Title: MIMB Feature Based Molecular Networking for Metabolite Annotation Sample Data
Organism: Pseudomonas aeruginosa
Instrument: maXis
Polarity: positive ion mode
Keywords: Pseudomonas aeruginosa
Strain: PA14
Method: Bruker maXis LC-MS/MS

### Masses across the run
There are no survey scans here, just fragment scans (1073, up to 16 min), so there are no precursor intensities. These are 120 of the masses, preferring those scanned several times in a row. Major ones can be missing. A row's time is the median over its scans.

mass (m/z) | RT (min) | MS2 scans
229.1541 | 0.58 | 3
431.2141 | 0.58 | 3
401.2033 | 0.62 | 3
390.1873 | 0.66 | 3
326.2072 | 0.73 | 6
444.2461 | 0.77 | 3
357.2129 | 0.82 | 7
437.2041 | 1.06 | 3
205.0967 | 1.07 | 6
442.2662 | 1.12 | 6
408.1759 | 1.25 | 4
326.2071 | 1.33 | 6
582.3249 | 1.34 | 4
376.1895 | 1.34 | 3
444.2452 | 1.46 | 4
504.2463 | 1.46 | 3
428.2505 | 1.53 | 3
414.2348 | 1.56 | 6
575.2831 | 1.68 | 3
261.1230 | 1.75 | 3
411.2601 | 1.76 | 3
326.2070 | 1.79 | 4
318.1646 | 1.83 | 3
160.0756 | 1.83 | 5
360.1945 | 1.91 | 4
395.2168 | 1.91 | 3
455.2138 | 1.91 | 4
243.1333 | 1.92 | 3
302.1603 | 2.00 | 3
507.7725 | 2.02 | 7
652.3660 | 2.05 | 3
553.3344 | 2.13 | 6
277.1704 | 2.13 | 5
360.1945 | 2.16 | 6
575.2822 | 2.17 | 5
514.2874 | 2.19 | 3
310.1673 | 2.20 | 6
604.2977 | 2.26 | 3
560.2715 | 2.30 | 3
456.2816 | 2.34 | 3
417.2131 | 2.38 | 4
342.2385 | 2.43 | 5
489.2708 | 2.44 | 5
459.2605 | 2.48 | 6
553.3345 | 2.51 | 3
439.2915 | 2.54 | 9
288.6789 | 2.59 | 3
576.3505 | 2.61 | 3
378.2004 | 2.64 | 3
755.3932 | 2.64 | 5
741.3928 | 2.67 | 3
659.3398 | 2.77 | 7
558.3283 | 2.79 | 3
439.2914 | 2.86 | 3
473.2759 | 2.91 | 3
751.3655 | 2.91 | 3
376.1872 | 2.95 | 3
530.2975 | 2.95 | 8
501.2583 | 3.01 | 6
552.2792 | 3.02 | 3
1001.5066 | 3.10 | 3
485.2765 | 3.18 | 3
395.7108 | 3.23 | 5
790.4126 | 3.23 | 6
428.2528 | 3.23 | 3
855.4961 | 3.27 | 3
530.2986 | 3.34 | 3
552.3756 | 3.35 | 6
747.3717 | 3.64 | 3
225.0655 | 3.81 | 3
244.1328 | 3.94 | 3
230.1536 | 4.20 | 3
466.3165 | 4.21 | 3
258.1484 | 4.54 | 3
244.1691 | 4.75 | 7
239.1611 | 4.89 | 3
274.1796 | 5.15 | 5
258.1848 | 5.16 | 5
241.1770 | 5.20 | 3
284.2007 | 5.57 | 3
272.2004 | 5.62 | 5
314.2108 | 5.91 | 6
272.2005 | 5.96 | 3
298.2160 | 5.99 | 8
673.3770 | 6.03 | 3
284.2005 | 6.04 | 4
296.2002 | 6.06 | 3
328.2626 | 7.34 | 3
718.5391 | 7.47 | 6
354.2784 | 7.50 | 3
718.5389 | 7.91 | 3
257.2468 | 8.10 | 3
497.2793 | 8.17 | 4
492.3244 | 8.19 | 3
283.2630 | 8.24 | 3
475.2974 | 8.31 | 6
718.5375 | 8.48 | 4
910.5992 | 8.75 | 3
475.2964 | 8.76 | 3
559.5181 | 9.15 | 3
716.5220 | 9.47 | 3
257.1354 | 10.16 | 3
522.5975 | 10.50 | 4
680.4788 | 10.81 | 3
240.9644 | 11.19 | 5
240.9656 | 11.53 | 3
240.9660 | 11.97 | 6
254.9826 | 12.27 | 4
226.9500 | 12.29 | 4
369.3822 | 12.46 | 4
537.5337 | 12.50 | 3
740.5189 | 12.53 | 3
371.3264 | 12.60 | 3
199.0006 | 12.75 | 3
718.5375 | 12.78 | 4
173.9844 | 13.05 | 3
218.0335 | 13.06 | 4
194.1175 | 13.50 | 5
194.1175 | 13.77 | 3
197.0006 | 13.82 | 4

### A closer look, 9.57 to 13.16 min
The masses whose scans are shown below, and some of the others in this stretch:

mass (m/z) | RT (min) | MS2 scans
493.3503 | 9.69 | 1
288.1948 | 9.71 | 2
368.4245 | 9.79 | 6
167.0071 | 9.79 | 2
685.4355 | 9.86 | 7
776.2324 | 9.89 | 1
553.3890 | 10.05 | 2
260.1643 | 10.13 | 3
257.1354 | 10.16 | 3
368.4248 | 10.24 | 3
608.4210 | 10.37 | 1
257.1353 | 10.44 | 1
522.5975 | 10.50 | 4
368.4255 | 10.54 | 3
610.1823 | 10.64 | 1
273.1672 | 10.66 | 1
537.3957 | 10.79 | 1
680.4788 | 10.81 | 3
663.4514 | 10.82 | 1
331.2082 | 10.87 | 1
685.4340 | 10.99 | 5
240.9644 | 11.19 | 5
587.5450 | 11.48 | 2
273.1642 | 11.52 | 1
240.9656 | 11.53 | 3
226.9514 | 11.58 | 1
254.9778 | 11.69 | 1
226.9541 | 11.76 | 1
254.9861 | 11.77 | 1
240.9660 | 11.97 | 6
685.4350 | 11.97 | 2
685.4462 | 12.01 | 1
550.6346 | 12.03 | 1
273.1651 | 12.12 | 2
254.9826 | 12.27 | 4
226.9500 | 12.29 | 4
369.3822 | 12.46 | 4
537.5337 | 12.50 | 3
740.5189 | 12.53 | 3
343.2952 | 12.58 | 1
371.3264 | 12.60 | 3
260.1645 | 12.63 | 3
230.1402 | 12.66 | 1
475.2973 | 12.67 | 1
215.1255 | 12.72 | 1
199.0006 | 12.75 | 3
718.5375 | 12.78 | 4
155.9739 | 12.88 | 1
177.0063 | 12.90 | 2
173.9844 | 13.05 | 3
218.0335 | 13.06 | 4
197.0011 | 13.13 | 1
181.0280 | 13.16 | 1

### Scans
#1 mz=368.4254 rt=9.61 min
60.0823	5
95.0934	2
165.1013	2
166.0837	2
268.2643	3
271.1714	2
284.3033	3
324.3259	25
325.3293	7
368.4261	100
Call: Not annotated.

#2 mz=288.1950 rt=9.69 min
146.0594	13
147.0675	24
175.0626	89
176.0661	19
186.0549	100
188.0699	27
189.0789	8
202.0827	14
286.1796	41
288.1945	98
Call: The ion is C18H26NO2+.

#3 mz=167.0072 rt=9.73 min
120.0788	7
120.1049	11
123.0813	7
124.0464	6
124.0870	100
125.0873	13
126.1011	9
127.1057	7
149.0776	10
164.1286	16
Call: No confident match or formula.

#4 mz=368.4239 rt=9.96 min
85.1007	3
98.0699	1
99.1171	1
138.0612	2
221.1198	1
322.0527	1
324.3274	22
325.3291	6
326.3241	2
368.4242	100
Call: By mass alone: 99.1171 C7H15+, 85.1007 C6H13+.

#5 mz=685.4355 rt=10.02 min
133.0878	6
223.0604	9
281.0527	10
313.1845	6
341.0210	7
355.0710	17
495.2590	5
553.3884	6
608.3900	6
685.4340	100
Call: Not annotated.

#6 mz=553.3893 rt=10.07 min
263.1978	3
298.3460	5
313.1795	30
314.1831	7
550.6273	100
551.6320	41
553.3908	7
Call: Tentative composition C30H58NaO5S+. A better scan would help confirm this. Some main peaks are unassigned, so the spectrum may be mixed.

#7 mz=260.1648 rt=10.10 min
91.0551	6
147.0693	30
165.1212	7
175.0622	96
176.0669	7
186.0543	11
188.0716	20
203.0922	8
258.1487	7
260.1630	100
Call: Ion C16H22NO2+, likely [M+H]+ of C16H21NO2; structure open. A better scan would help confirm this. Estimated probability 0.74.
Chance of each structure for C16H21NO2 [M+H]+: 2-heptyl-3-hydroxy-4(1H)-Quinolone, CCCCCCCc1nc2ccccc2c(O)c1O 28%; other 72%
Annotated peaks: 260.1630 C16H22NO2+ (precursor); 188.0716 C11H10NO2+ loss of C5H12; 175.0622 C10H9NO2+•; 91.0551 C7H7+ loss of C9H15NO2

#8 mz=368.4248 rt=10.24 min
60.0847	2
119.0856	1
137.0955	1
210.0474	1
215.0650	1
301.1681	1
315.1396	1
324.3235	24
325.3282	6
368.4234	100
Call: Tentative composition C25H54N+.

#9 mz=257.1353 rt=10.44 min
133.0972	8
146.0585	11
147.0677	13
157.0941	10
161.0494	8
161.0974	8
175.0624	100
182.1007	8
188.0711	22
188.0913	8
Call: By mass alone: 133.0972 C5H13N2O2+.

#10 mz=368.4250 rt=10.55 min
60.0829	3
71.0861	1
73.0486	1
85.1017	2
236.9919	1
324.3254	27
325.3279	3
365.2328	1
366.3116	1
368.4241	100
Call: By mass alone: 85.1017 C6H13+, 71.0861 C5H11+.

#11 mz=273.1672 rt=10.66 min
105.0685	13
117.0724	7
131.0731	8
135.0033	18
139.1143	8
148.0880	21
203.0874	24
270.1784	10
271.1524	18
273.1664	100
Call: No confident match or formula.

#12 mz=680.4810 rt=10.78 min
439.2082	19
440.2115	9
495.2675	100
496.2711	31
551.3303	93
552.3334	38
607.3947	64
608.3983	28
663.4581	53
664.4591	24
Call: Likely Tris(2,4-di-tert-butylphenyl)phosphate, CC(C)(C)c1ccc(OP(=O)(Oc2ccc(C(C)(C)C)cc2C(C)(C)C)Oc2ccc(C(C)(C)C)cc2C(C)(C)C)c(C(C)(C)C)c1 (C42H63O4P, [M+NH4]+). Estimated probability 0.80. Class: Organic phosphoric acids and derivatives.
Chance of each structure for C42H63O4P [M+NH4]+: Tris(2,4-di-tert-butylphenyl)phosphate, CC(C)(C)c1ccc(OP(=O)(Oc2ccc(C(C)(C)C)cc2C(C)(C)C)Oc2ccc(C(C)(C)C)cc2C(C)(C)C)c(C(C)(C)C)c1 80%; other 20%
Annotated peaks: 551.3303 C34H48O4P+ loss of C8H19N; 495.2675 C30H40O4P+ loss of C12H27N

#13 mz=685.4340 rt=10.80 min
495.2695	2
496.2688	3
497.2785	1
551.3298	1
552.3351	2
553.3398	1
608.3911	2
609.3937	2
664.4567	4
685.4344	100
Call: Ion C42H63NaO4P+, likely [M+Na]+ of C42H63O4P; structure open.

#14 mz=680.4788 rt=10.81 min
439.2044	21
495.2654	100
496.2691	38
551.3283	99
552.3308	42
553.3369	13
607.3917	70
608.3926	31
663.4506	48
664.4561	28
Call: Likely Tris(2,4-di-tert-butylphenyl)phosphate, CC(C)(C)c1ccc(OP(=O)(Oc2ccc(C(C)(C)C)cc2C(C)(C)C)Oc2ccc(C(C)(C)C)cc2C(C)(C)C)c(C(C)(C)C)c1 (C42H63O4P, [M+NH4]+). Estimated probability 0.80. Class: Organic phosphoric acids and derivatives.
Chance of each structure for C42H63O4P [M+NH4]+: Tris(2,4-di-tert-butylphenyl)phosphate, CC(C)(C)c1ccc(OP(=O)(Oc2ccc(C(C)(C)C)cc2C(C)(C)C)Oc2ccc(C(C)(C)C)cc2C(C)(C)C)c(C(C)(C)C)c1 80%; other 20%
Annotated peaks: 663.4506 C42H64O4P+ loss of NH3; 607.3917 C38H56O4P+ loss of C4H11N; 551.3283 C34H48O4P+ loss of C8H19N; 495.2654 C30H40O4P+ loss of C12H27N; 439.2044 C26H32O4P+

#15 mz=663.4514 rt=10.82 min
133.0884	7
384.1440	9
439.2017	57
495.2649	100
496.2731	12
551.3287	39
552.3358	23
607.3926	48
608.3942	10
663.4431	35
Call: Appears at about the same time as scan 12, and together they fit one molecule, C42H63O4P, as [M+NH4]+ there and [M+H]+ here. Level 3: C42H63O4P | [M+H]+ | Tris(2,4-di-tert-butylphenyl)phosphate or isomer | CC(C)(C)c1ccc(OP(=O)(Oc2ccc(C(C)(C)C)cc2C(C)(C)C)Oc2ccc(C(C)(C)C)cc2C(C)(C)C)c(C(C)(C)C)c1. Compound class: Organic phosphoric acids and derivatives.
Annotated peaks: 607.3926 C38H56O4P+ loss of C4H8; 552.3358 C34H49O4P+•; 551.3287 C34H48O4P+ loss of C8H16; 496.2731 C30H41O4P+•; 495.2649 C30H40O4P+ loss of C12H24; 439.2017 C26H32O4P+

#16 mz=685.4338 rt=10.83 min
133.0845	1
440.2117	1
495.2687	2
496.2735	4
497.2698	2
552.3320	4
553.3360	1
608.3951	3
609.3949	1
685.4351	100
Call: Ion C42H63NaO4P+, likely [M+Na]+ of C42H63O4P; structure open. Estimated probability 0.75.
Annotated peaks: 685.4351 C42H63NaO4P+ (precursor); 608.3951 C36H58NaO4P+•; 552.3320 C32H50NaO4P+•; 440.2117 C26H33O4P+•

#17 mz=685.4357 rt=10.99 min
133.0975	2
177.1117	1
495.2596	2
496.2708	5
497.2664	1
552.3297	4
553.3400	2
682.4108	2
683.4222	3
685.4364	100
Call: Tentative composition C42H63NaO4P+. A better scan would help confirm this.

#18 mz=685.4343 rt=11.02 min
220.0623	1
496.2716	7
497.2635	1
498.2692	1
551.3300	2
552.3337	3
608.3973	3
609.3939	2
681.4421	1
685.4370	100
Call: Tentative composition C42H63NaO4P+. A better scan would help confirm this.

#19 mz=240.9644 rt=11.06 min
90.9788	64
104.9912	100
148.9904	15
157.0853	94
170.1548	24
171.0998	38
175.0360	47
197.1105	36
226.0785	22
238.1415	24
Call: Unknown.

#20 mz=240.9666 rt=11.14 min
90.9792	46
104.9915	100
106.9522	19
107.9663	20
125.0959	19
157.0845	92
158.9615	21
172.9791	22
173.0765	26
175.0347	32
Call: No annotation.

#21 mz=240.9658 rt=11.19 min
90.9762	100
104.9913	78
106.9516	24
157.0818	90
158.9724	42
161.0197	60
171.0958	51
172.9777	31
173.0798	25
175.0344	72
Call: No confident match or formula.

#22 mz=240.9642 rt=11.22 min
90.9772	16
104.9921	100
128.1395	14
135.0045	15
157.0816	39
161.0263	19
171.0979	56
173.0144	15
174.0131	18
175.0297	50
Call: No confident match or formula.

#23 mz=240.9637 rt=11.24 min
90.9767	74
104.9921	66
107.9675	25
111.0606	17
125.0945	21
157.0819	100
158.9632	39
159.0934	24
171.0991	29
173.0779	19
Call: No annotation.

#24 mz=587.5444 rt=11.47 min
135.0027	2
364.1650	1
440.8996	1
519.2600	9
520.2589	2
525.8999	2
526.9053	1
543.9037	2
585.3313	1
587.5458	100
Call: No annotation.

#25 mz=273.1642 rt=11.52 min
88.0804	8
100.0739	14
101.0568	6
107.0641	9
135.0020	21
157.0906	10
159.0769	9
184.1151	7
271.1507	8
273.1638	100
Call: Unknown.

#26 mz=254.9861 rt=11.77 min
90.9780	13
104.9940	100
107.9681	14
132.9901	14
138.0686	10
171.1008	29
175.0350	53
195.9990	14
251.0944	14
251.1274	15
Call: Not annotated.

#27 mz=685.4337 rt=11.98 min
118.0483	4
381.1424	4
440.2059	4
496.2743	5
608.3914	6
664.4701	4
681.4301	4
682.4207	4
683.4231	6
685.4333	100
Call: Unassigned.

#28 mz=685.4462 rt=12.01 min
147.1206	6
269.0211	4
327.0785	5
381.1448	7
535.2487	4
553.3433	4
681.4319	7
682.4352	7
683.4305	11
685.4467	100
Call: Not annotated.

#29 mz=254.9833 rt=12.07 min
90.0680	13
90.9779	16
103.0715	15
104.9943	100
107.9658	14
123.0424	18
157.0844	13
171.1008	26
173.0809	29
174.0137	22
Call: Not annotated.

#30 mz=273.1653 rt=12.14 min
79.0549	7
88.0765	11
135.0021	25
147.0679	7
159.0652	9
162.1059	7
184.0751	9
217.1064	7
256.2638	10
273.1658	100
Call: By mass alone: 79.0549 C6H7+.

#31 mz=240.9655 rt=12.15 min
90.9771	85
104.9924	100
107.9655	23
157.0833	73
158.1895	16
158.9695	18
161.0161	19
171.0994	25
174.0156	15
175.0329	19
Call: No confident match or formula.

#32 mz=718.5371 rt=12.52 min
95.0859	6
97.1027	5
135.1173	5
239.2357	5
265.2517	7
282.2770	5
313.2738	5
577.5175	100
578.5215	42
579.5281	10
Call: PE 34:1, C39H76NO8P, [M+H]+; phosphatidylethanolamine by its class-specific fragments. Only the total of carbons and double bonds is known.
Annotated peaks: 577.5175 C37H69O4+ loss of C2H8NO4P; 313.2738 C19H37O3+; 265.2517 C18H33O+; 239.2357 C16H31O+; 135.1173 C10H15+; 95.0859 C7H11+

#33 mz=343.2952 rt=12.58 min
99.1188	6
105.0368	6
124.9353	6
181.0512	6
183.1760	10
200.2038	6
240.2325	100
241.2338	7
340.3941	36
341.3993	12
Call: The ion is C19H39N2O3+. Estimated probability 1.00. Class: Carboxylic acids and derivatives.
Annotated peaks: 240.2325 C15H30NO+ loss of C4H9NO2

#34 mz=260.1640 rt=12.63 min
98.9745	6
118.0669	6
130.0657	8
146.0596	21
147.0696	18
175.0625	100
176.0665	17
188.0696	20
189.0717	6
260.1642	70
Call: Ion C16H22NO2+, likely [M+H]+ of C16H21NO2; structure open. Estimated probability 0.92. Class: Quinolines and derivatives.
Chance of each structure for C16H21NO2 [M+H]+: 2-heptyl-3-hydroxy-4(1H)-Quinolone, CCCCCCCc1nc2ccccc2c(O)c1O 20%; other 80%
Annotated peaks: 260.1642 C16H22NO2+ (precursor); 188.0696 C11H10NO2+ loss of C5H12; 175.0625 C10H9NO2+•; 146.0596 C9H8NO+ loss of C7H14O; 130.0657 C9H8N+ loss of C7H14O2

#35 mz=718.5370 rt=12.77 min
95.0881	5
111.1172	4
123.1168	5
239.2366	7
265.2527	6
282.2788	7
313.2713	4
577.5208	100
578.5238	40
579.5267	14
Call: Lipid: PE 34:1 (C39H76NO8P, [M+H]+).
Annotated peaks: 577.5208 C37H69O4+ loss of C2H8NO4P; 282.2788 C18H36NO+; 265.2527 C18H33O+; 239.2366 C16H31O+; 123.1168 C9H15+; 111.1172 C8H15+

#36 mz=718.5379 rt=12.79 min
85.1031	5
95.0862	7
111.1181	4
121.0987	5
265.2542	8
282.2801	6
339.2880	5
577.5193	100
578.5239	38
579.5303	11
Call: Fragments are those of a phosphatidylethanolamine. Mass fits PE 34:1, C39H76NO8P, as [M+H]+.
Annotated peaks: 577.5193 C37H69O4+ loss of C2H8NO4P; 339.2880 C21H39O3+; 282.2801 C18H36NO+; 95.0862 C7H11+

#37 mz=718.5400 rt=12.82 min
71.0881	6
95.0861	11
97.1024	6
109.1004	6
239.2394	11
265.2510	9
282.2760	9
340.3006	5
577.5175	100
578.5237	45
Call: Fragments are those of a phosphatidylethanolamine. Mass fits PE 34:1, C39H76NO8P, as [M+H]+. Only the total of carbons and double bonds is known.
Annotated peaks: 577.5175 C37H69O4+ loss of C2H8NO4P; 340.3006 C24H38N+; 109.1004 C8H13+; 95.0861 C7H11+

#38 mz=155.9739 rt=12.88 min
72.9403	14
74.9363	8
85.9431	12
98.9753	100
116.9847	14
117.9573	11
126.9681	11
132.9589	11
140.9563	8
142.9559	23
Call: Likely inorganic or metal-containing ion. Estimated probability 0.65.

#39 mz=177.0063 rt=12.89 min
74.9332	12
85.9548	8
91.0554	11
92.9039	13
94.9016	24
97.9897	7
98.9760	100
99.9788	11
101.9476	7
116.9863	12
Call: Likely inorganic or metal-containing ion. Estimated probability 0.65.

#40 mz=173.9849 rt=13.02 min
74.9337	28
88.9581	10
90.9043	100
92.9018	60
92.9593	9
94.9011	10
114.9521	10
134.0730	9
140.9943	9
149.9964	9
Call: Likely inorganic or metal-containing ion. Estimated probability 0.65.

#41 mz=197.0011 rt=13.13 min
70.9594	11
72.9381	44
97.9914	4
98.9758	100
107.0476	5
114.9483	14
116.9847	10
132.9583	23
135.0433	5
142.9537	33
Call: Likely inorganic or metal-containing ion. Estimated probability 0.80.

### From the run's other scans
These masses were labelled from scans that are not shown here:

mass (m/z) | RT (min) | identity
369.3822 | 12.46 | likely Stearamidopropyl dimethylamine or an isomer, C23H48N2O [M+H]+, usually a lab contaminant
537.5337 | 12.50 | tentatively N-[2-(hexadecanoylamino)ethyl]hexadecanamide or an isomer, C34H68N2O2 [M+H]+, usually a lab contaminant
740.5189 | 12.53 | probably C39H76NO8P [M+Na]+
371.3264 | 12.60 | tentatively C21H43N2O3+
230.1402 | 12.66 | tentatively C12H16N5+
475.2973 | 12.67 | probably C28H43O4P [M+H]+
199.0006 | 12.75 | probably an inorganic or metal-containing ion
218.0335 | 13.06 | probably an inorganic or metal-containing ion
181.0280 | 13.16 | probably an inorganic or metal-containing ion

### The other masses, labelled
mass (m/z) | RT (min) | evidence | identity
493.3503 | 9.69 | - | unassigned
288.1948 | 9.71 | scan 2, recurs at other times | probably C18H26NO2+ (perhaps background, or a peak's tail)
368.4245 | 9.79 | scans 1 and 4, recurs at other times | unassigned (perhaps background, or a peak's tail)
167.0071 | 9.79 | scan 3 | unassigned
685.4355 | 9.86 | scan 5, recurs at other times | unassigned (perhaps background, or a peak's tail)
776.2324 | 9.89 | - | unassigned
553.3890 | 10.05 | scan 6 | tentatively C30H58NaO5S+ (the spectrum may be mixed)
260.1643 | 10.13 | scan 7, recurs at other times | probably C16H21NO2 [M+H]+ (perhaps background, or a peak's tail)
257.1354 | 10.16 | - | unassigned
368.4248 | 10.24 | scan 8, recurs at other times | tentatively C25H54N+ (perhaps background, or a peak's tail)
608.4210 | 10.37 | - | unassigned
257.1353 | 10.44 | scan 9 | unassigned
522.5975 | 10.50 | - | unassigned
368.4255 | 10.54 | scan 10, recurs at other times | unassigned (perhaps background, or a peak's tail)
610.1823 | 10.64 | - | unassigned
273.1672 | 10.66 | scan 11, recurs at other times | unassigned (perhaps background, or a peak's tail)
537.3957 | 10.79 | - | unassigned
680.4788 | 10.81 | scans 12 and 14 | likely Tris(2,4-di-tert-butylphenyl)phosphate, C42H63O4P [M+NH4]+, usually a lab contaminant
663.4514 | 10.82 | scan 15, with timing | probably [M+H]+ of the molecule that gives 680.4788 (likely Tris(2,4-di-tert-butylphenyl)phosphate), usually a lab contaminant
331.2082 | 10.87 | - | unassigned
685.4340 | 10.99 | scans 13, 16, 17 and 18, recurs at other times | probably C42H63O4P [M+Na]+ (perhaps background, or a peak's tail)
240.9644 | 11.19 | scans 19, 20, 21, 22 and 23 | unassigned
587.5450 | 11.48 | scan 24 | unassigned
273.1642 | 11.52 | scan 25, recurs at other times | unassigned (perhaps background, or a peak's tail)
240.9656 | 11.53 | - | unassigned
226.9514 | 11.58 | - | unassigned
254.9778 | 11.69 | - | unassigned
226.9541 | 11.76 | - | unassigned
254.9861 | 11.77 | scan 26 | unassigned
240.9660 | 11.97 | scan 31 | unassigned
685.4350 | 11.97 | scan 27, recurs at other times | unassigned (perhaps background, or a peak's tail)
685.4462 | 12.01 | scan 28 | unassigned
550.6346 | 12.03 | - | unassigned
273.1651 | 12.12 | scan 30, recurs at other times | unassigned (perhaps background, or a peak's tail)
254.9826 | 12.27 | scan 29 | unassigned
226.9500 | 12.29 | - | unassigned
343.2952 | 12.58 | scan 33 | C19H39N2O3+
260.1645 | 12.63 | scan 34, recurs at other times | probably C16H21NO2 [M+H]+ (perhaps background, or a peak's tail)
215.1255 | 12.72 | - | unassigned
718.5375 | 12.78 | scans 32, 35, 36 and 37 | PE 34:1, C39H76NO8P [M+H]+
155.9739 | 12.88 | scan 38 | probably an inorganic or metal-containing ion
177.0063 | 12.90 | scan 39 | probably an inorganic or metal-containing ion
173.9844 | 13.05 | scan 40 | probably an inorganic or metal-containing ion
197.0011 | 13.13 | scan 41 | probably an inorganic or metal-containing ion

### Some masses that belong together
- At 10.81 min, 2 masses probably come from one molecule, likely Tris(2,4-di-tert-butylphenyl)phosphate (C42H63O4P), usually a lab contaminant: 680.4788 [M+NH4]+ and 663.4514 [M+H]+.